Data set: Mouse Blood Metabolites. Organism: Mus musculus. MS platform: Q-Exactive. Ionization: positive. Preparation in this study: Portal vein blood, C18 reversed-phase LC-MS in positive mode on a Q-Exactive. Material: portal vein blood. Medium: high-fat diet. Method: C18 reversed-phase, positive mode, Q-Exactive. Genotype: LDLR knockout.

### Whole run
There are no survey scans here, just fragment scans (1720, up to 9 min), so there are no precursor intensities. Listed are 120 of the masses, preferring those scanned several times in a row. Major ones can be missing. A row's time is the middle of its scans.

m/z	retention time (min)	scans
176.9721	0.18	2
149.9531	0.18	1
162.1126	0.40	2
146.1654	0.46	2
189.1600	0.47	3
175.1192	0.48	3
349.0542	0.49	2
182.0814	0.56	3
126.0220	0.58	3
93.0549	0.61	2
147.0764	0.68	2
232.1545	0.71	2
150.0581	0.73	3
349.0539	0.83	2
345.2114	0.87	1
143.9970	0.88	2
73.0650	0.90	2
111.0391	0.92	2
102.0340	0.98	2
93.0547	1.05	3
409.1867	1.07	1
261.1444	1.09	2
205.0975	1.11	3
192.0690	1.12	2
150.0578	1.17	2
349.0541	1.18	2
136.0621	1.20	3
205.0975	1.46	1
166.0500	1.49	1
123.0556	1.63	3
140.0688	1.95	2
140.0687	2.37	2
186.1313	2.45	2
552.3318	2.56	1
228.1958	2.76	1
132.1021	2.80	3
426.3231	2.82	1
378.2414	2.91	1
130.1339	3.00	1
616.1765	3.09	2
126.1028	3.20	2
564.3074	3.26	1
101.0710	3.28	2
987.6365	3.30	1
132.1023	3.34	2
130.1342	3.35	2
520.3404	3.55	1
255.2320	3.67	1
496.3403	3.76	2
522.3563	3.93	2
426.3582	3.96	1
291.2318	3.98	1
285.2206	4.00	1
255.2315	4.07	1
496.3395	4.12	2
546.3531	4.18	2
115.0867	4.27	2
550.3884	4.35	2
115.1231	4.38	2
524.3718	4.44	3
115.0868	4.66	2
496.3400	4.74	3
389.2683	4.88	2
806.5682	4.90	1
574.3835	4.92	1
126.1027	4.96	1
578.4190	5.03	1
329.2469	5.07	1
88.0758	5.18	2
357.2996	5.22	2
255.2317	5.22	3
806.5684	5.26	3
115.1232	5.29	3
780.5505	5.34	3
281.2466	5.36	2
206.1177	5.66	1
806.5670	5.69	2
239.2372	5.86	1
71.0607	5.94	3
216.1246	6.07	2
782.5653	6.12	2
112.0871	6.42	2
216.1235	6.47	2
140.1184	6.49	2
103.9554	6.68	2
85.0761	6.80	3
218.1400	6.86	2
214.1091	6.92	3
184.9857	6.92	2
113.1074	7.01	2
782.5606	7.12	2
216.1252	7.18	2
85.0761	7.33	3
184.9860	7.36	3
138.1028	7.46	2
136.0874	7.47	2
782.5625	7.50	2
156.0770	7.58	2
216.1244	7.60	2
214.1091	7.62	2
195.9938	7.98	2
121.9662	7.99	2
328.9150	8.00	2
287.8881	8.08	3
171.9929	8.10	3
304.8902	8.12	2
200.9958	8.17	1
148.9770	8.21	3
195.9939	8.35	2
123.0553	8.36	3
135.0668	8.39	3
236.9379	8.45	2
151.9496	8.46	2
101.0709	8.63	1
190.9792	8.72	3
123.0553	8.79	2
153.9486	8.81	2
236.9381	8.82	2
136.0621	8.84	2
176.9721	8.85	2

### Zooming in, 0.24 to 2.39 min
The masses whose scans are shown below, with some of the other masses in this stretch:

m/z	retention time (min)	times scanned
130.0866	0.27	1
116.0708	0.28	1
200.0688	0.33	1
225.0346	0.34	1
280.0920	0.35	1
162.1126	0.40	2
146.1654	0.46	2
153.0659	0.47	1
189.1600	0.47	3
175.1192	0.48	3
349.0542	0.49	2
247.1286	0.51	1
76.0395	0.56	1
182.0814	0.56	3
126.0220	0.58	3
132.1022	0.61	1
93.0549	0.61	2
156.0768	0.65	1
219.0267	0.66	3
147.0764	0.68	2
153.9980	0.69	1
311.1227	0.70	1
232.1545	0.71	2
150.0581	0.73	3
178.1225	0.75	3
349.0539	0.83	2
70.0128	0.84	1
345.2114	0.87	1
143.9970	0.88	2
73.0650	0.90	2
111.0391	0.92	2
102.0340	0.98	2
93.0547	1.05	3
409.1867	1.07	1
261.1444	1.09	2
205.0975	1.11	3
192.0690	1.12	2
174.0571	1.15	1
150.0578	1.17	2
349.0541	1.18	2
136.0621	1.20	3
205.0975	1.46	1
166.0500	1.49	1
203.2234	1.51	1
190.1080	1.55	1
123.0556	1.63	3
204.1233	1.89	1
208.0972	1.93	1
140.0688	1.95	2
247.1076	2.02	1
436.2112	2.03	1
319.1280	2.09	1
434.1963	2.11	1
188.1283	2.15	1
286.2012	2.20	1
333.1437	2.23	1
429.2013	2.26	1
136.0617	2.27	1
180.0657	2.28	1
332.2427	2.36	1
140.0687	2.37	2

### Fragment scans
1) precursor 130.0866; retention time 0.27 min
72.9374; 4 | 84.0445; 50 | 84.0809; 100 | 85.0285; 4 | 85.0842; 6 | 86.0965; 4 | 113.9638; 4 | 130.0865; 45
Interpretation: Composition C6H12NO2+; not identified further. Likely class: Carboxylic acids and derivatives. Possibly formed in the source.
Fragment ions: 84.0445 C4H6NO+ (loss of C2H6O); 84.0809 C5H10N+ (loss of CH2O2); 86.0965 C5H12N+ (loss of CO2); 130.0865 precursor

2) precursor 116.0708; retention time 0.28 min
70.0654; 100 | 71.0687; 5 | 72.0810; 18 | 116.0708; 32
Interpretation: Composition C5H10NO2+; not identified further. Likely class: Carboxylic acids and derivatives. Possibly formed in the source.
Fragment ions: 70.0654 C4H8N+ (loss of CH2O2); 72.0810 C4H10N+ (loss of CO2); 116.0708 precursor

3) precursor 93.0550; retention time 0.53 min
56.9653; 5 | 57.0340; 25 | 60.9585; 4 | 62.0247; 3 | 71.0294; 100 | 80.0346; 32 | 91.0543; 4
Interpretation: Composition C3H9O3+; not identified further. Much of the strong signal is not assigned to this ion.

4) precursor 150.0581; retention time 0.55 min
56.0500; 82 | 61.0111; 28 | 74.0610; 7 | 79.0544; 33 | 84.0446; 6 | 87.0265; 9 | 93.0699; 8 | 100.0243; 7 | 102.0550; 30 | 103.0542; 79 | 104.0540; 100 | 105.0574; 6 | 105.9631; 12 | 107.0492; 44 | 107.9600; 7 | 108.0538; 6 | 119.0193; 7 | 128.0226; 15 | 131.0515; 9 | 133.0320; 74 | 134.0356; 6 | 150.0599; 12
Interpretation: Likely Methionine, CSCCC(N)C(=O)O (C5H11NO2S, [M+H]+). Likely class: Carboxylic acids and derivatives.
Fragment ions: 56.0500 C3H6N+ (loss of C2H6O2S); 61.0111 C2H5S+ (loss of C3H7NO2); 74.0610 C3H8NO+ (loss of C2H4OS); 84.0446 C4H6NO+; 87.0265 C4H7S+ (loss of CH5NO2); 102.0550 C4H8NO2+ (loss of CH4S); 104.0540 C4H10NS+ (loss of CH2O2); 133.0320 C5H9O2S+ (loss of NH3); 150.0599 precursor
Possible structures for C5H11NO2S [M+H]+ (probability): 84% Methionine, CSCCC(N)C(=O)O; 16% other

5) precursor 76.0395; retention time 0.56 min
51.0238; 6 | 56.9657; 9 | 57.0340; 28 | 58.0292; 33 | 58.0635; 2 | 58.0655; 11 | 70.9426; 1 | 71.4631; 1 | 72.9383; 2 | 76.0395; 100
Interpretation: Likely formula C2H5NO2 ([M+H]+, ion C2H6NO2+).

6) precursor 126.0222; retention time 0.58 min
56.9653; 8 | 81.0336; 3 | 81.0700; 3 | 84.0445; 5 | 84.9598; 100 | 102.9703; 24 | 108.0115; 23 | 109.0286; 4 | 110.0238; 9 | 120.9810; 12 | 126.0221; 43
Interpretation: Composition C2H8NO3S+; not identified further. Much of the strong signal is not assigned to this ion.

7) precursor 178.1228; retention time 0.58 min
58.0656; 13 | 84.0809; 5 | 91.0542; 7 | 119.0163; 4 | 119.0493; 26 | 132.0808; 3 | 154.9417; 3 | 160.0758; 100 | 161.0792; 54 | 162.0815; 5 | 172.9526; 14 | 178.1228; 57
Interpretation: Composition C11H16NO+; not identified further. This scan alone may not settle the call. Much of the strong signal is not assigned to this ion.

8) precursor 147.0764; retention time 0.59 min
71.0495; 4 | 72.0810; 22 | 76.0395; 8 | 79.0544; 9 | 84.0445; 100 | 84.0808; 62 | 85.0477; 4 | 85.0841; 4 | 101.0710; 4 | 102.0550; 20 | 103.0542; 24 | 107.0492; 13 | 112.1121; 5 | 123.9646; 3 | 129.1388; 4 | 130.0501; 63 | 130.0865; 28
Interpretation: Likely Glutamine, NC(=O)CCC(N)C(=O)O (C5H10N2O3, [M+H]+). Likely class: Carboxylic acids and derivatives.
Fragment ions: 72.0810 C4H10N+ (loss of CHNO3); 76.0395 C2H6NO2+ (loss of C3H5NO); 84.0445 C4H6NO+ (loss of CH5NO2); 102.0550 C4H8NO2+ (loss of CH3NO); 130.0501 C5H8NO3+ (loss of NH3)
Possible structures for C5H10N2O3 [M+H]+ (probability): 90% Glutamine, NC(=O)CCC(N)C(=O)O; 10% other

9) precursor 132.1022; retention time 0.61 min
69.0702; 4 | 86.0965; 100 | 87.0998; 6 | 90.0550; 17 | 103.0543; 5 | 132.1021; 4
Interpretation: [M+H]+ of C6H13NO2; a weak lead is Leucine, CC(C)CC(N)C(=O)O or something close to it. Likely class: Carboxylic acids and derivatives.
Fragment ions: 86.0965 C5H12N+ (loss of CH2O2); 90.0550 C3H8NO2+ (loss of C3H6); 132.1021 precursor

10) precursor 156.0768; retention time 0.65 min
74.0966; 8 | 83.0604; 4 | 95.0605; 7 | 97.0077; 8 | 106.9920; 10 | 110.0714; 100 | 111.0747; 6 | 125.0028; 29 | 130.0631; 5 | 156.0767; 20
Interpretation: Likely histidine, NC(Cc1c[nH]cn1)C(=O)O (C6H9N3O2, [M+H]+).
Fragment ions: 95.0605 C5H7N2+ (loss of CH3NO2); 110.0714 C5H8N3+ histidine immonium; 156.0767 precursor
Possible structures for C6H9N3O2 [M+H]+ (probability): 76% histidine, NC(Cc1c[nH]cn1)C(=O)O; 24% other

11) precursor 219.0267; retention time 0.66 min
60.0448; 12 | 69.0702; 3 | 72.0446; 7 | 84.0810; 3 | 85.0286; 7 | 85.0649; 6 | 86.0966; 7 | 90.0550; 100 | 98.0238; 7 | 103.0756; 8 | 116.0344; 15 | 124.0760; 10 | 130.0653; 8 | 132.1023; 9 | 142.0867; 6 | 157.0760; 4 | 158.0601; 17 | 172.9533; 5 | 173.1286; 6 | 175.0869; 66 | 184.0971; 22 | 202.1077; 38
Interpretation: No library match. Formula: undetermined. By mass alone: 116.0344 C4H6NO3+, 98.0238 C4H4NO2+, 90.0550 C3H8NO2+, 85.0286 C4H5O2+, 72.0446 C3H6NO+, 60.0448 C2H6NO+.

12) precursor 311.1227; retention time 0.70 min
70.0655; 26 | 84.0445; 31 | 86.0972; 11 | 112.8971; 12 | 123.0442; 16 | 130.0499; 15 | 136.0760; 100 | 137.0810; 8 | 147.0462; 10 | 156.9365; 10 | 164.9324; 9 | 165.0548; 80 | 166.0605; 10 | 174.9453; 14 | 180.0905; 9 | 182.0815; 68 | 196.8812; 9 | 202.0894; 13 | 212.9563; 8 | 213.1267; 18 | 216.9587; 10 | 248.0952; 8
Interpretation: C14H18N2O6, [M+H]+: Glutamyltyrosine or an isomer (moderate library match). NC(CCC(O)=NC(Cc1ccc(O)cc1)C(=O)O)C(=O)O.
Fragment ions: 84.0445 C4H6NO+; 123.0442 C7H7O2+ (loss of C7H12N2O4); 130.0499 C5H8NO3+ (loss of C9H11NO3); 136.0760 C8H10NO+ (loss of C6H9NO5); 165.0548 C9H9O3+ (loss of C5H10N2O3); 182.0815 C9H12NO3+ (loss of C5H7NO3)

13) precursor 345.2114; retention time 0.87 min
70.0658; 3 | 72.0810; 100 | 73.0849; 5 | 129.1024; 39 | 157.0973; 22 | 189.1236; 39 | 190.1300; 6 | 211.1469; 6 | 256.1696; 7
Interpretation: Likely formula C15H28N4O5 ([M+H]+, ion C15H29N4O5+).
Fragment ions: 72.0810 C4H10N+; 129.1024 C6H13N2O+; 157.0973 C7H13N2O2+ (loss of C8H16N2O3); 189.1236 C8H17N2O3+ (loss of C7H12N2O2)
Possible structures for C15H28N4O5 [M+H]+ (probability): 10% CC(NC(=O)C(NC(=O)C(NC(=O)CN)C(C)C)C(C)C)C(=O)O (in silico); 90% other

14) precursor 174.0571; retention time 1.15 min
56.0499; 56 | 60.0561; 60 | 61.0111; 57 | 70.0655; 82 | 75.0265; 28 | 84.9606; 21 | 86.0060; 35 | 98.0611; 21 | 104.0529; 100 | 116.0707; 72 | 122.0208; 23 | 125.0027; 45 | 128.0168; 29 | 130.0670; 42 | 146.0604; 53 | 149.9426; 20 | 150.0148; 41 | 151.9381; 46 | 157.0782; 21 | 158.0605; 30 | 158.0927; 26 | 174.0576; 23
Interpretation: Composition C7H12NO2S+; not identified further.
Fragment ions: 56.0499 C3H6N+ (loss of C4H6O2S); 61.0111 C2H5S+ (loss of C5H7NO2); 70.0655 C4H8N+ (loss of C3H4O2S); 75.0265 C3H7S+ (loss of C4H5NO2); 86.0060 C3H4NS+ (loss of C4H8O2); 98.0611 C5H8NO+ (loss of C2H4OS); 104.0529 C4H10NS+ (loss of C3H2O2); 116.0707 C5H10NO2+ (loss of C2H2S); 128.0168 C5H6NOS+ (loss of C2H6O); 174.0576 precursor

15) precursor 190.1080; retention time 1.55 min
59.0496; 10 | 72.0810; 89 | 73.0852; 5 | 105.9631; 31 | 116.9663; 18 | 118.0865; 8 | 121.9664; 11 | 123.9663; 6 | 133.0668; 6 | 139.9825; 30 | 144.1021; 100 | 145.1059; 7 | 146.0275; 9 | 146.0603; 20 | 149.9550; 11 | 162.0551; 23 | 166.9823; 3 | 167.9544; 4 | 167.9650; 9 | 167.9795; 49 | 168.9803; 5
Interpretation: Composition C8H16NO4+; not identified further. Likely class: Carboxylic acids and derivatives.
Fragment ions: 59.0496 C3H7O+ (loss of C5H9NO3); 72.0810 C4H10N+ (loss of C4H6O4); 118.0865 C5H12NO2+ (loss of C3H4O2); 144.1021 C7H14NO2+ (loss of CH2O2)

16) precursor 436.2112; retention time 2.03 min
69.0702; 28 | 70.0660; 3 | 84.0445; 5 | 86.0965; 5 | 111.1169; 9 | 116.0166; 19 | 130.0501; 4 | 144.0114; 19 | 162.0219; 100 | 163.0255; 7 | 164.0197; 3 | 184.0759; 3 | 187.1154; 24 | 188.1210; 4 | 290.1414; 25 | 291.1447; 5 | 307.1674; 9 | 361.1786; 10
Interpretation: Likely formula C18H33N3O7S ([M+H]+, ion C18H34N3O7S+).
Fragment ions: 69.0702 C5H9+; 84.0445 C4H6NO+; 86.0965 C5H12N+; 111.1169 C8H15+; 116.0166 C4H6NOS+; 130.0501 C5H8NO3+; 144.0114 C5H6NO2S+; 162.0219 C5H8NO3S+; 187.1154 C10H19OS+; 290.1414 C13H24NO4S+ (loss of C5H10N2O3); 307.1674 C13H27N2O4S+ (loss of C5H7NO3); 361.1786 C16H29N2O5S+ (loss of C2H5NO2)
Possible structures for C18H33N3O7S [M+H]+ (probability): 15% NC(CCC(=O)NC(CSCCCCCCCCO)C(=O)NCC(=O)O)C(=O)O (in silico); 3% CCCCCC(CCO)SCC(NC(=O)CCC(N)C(=O)O)C(=O)NCC(=O)O (in silico); 82% other

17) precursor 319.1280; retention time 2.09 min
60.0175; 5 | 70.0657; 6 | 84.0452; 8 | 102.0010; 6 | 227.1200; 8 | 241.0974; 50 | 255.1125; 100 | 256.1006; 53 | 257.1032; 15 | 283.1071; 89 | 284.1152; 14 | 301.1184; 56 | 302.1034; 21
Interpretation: Likely formula C16H18N2O5 ([M+H]+, ion C16H19N2O5+).
Fragment ions: 70.0657 C4H8N+; 84.0452 C4H6NO+; 241.0974 C14H13N2O2+ (loss of C2H6O3); 255.1125 C15H15N2O2+ (loss of CH2O2 + H2O); 283.1071 C16H15N2O3+ (loss of 2 H2O); 284.1152 C16H16N2O3+•; 301.1184 C16H17N2O4+ (loss of H2O); 302.1034 C16H16NO5+ (loss of NH3)
Possible structures for C16H18N2O5 [M+H]+ (probability): 16% C=CC1=C(C)C(=O)NC1=CC1(O)NC(=O)C(CCC(=O)O)=C1C; 15% C=CC1=C(C)C(=O)NC1(O)C=C1NC(=O)C(CCC(=O)O)=C1C; 12% C=CC1=C(C)C(O)(C=C2NC(=O)C(CCC(=O)O)=C2C)NC1=O; 12% C=CC1=C(C)C(=CC2(O)NC(=O)C(CCC(=O)O)=C2C)NC1=O; 45% other

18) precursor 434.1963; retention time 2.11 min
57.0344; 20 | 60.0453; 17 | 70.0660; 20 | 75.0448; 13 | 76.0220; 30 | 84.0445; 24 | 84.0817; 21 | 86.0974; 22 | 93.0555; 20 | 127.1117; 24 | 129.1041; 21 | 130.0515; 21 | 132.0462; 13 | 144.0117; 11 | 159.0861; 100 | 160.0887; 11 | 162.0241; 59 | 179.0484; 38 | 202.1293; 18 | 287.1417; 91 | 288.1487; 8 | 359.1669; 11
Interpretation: Likely formula C18H31N3O7S ([M+H]+, ion C18H32N3O7S+). Likely class: Carboxylic acids and derivatives.
Fragment ions: 57.0344 C3H5O+; 60.0453 C2H6NO+; 70.0660 C4H8N+; 75.0448 C3H7O2+; 76.0220 C2H6NS+; 84.0445 C4H6NO+; 84.0817 C5H10N+; 86.0974 C5H12N+; 93.0555 C3H9O3+; 127.1117 C8H15O+; 144.0117 C5H6NO2S+; 162.0241 C8H6N2S+•; 287.1417 C13H23N2O3S+ (loss of C5H9NO4); 359.1669 C15H25N3O7+•
Possible structures for C18H31N3O7S [M+H]+ (probability): 21% CCCCCC(=O)CCSCC(NC(=O)CCC(N)C(=O)O)C(=O)NCC(=O)O (in silico); 79% other

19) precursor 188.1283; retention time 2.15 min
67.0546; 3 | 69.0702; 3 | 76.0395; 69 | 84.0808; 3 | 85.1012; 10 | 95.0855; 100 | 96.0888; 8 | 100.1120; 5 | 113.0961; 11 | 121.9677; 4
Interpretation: Likely formula C9H17NO3 ([M+H]+, ion C9H18NO3+).
Fragment ions: 76.0395 C2H6NO2+ (loss of C7H12O); 85.1012 C6H13+ (loss of C3H5NO3); 95.0855 C7H11+ (loss of C2H7NO3); 100.1120 C6H14N+ (loss of C3H4O3); 113.0961 C7H13O+ (loss of C2H5NO2)
Possible structures for C9H17NO3 [M+H]+ (probability): 47% N-Heptanoylglycine, CCCCCCC(=O)NCC(=O)O; 14% 4-methylhexanoylglycine, CCC(C)CCC(=O)NCC(=O)O; 4% CC(C)CCCC(=O)NCC(=O)O (in silico); 35% other

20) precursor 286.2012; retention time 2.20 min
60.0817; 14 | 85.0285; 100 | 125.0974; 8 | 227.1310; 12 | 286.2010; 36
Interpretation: Composition C15H28NO4+; not identified further.
Fragment ions: 60.0817 C3H10N+; 85.0285 C4H5O2+; 286.2010 precursor

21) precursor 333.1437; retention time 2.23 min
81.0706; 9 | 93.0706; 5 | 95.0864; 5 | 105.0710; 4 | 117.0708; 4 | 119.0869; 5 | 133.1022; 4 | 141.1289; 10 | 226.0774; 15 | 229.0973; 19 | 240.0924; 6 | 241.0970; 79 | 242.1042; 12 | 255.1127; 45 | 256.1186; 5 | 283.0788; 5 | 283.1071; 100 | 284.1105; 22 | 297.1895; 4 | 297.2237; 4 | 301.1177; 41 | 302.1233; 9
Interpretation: Likely formula C17H20N2O5 ([M+H]+, ion C17H21N2O5+).
Fragment ions: 81.0706 C6H9+; 93.0706 C7H9+; 95.0864 C7H11+; 105.0710 C8H9+; 133.1022 C10H13+; 229.0973 C13H13N2O2+ (loss of C4H8O3); 241.0970 C14H13N2O2+ (loss of C3H8O3); 242.1042 C11H16NO5+ (loss of C6H5N); 255.1127 C15H15N2O2+ (loss of C2H6O3); 283.1071 C16H15N2O3+; 301.1177 C16H17N2O4+ (loss of CH4O)

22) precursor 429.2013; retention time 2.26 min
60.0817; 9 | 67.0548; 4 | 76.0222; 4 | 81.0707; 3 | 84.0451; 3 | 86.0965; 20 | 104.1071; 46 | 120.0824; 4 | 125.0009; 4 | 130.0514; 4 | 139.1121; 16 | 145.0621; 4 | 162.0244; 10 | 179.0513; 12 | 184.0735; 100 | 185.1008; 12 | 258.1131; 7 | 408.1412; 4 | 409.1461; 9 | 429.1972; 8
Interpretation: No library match. Formula: undetermined. By mass alone: 104.1071 C5H14NO+, 86.0965 C5H12N+, 60.0817 C3H10N+. Commonly read as 104.1071 (choline), though other structures fit.

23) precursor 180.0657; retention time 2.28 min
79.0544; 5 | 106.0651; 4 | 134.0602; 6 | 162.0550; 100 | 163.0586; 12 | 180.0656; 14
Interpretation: Likely formula C9H9NO3 ([M+H]+, ion C9H10NO3+).
Fragment ions: 79.0544 C6H7+ (loss of C3H3NO3); 106.0651 C7H8N+ (loss of C2H2O3); 134.0602 C8H8NO+ (loss of CH2O2); 162.0550 C9H8NO2+ (loss of H2O); 180.0656 precursor

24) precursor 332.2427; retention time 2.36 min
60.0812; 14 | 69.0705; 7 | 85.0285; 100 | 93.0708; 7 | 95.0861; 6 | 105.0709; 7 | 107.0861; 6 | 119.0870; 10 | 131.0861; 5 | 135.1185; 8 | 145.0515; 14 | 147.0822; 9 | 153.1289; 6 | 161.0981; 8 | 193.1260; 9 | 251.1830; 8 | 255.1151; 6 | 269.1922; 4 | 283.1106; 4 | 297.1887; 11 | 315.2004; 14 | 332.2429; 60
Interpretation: Level 3: CAR 10:0;O | C17H33NO5 | [M+H]+. The places of the oxygens and of any double bond are not determined.
Fragment ions: 60.0812 C3H10N+; 69.0705 C5H9+; 85.0285 C4H5O2+; 93.0708 C7H9+; 95.0861 C7H11+; 105.0709 C8H9+; 107.0861 C8H11+; 131.0861 C10H11+; 332.2429 precursor

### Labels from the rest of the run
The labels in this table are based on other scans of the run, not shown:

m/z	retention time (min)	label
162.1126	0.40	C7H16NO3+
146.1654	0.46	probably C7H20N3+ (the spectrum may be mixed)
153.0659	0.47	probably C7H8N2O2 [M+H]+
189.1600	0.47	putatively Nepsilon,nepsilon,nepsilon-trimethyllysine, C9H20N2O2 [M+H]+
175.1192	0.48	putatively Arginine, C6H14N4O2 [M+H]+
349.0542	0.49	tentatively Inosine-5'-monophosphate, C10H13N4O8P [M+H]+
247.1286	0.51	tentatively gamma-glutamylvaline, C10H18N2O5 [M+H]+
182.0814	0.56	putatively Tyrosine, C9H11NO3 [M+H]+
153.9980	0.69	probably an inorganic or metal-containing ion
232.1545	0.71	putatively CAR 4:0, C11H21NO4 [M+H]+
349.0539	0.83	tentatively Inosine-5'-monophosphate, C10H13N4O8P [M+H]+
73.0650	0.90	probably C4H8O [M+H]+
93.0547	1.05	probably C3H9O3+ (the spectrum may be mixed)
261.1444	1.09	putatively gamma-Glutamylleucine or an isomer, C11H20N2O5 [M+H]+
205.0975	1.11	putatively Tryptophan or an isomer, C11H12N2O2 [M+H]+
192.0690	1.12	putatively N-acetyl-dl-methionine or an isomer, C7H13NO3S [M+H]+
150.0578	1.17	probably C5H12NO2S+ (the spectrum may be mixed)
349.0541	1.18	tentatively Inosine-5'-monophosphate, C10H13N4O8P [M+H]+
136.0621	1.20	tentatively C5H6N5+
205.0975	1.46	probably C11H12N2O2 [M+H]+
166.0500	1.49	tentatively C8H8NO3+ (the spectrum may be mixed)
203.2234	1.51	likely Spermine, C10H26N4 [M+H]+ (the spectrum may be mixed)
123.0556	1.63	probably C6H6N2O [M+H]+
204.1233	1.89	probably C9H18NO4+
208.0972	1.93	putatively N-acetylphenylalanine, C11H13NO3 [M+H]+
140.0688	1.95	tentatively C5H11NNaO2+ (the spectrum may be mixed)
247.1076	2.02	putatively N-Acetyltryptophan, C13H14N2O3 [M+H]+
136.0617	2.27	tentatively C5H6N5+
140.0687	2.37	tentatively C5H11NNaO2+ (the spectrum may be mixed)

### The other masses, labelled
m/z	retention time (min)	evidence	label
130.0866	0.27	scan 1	C6H12NO2+
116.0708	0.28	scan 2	C5H10NO2+
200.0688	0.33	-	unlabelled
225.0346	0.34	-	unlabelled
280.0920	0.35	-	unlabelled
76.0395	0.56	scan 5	probably C2H5NO2 [M+H]+
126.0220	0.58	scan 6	probably C2H8NO3S+ (the spectrum may be mixed)
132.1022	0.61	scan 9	tentatively Leucine or an isomer, C6H13NO2 [M+H]+
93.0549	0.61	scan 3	probably C3H9O3+ (the spectrum may be mixed)
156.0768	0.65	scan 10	likely histidine, C6H9N3O2 [M+H]+
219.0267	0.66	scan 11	unlabelled
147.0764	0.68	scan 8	likely Glutamine, C5H10N2O3 [M+H]+
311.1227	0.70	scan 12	tentatively Glutamyltyrosine or an isomer, C14H18N2O6 [M+H]+
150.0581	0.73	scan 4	likely Methionine, C5H11NO2S [M+H]+
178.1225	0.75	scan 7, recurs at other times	probably C11H16NO+ (the spectrum may be mixed) (perhaps background, or a peak's tail)
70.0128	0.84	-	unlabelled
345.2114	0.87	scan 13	probably C15H28N4O5 [M+H]+
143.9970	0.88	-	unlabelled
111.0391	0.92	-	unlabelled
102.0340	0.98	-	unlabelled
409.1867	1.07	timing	probably [2M+H]+ of the molecule that gives 205.0975 (putatively Tryptophan or an isomer)
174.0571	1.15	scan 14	C7H12NO2S+
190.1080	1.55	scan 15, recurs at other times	C8H16NO4+ (perhaps background, or a peak's tail)
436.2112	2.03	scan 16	probably C18H33N3O7S [M+H]+
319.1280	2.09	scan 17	probably C16H18N2O5 [M+H]+
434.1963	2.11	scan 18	probably C18H31N3O7S [M+H]+
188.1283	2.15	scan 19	probably C9H17NO3 [M+H]+
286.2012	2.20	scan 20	C15H28NO4+
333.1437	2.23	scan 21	probably C17H20N2O5 [M+H]+
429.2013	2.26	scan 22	unlabelled
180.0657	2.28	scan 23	probably C9H9NO3 [M+H]+
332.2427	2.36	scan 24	CAR 10:0;O, C17H33NO5 [M+H]+

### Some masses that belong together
- At 1.11 min, 2 masses probably come from one molecule, putatively Tryptophan or an isomer (C11H12N2O2): 205.0975 [M+H]+ and 409.1867 [2M+H]+.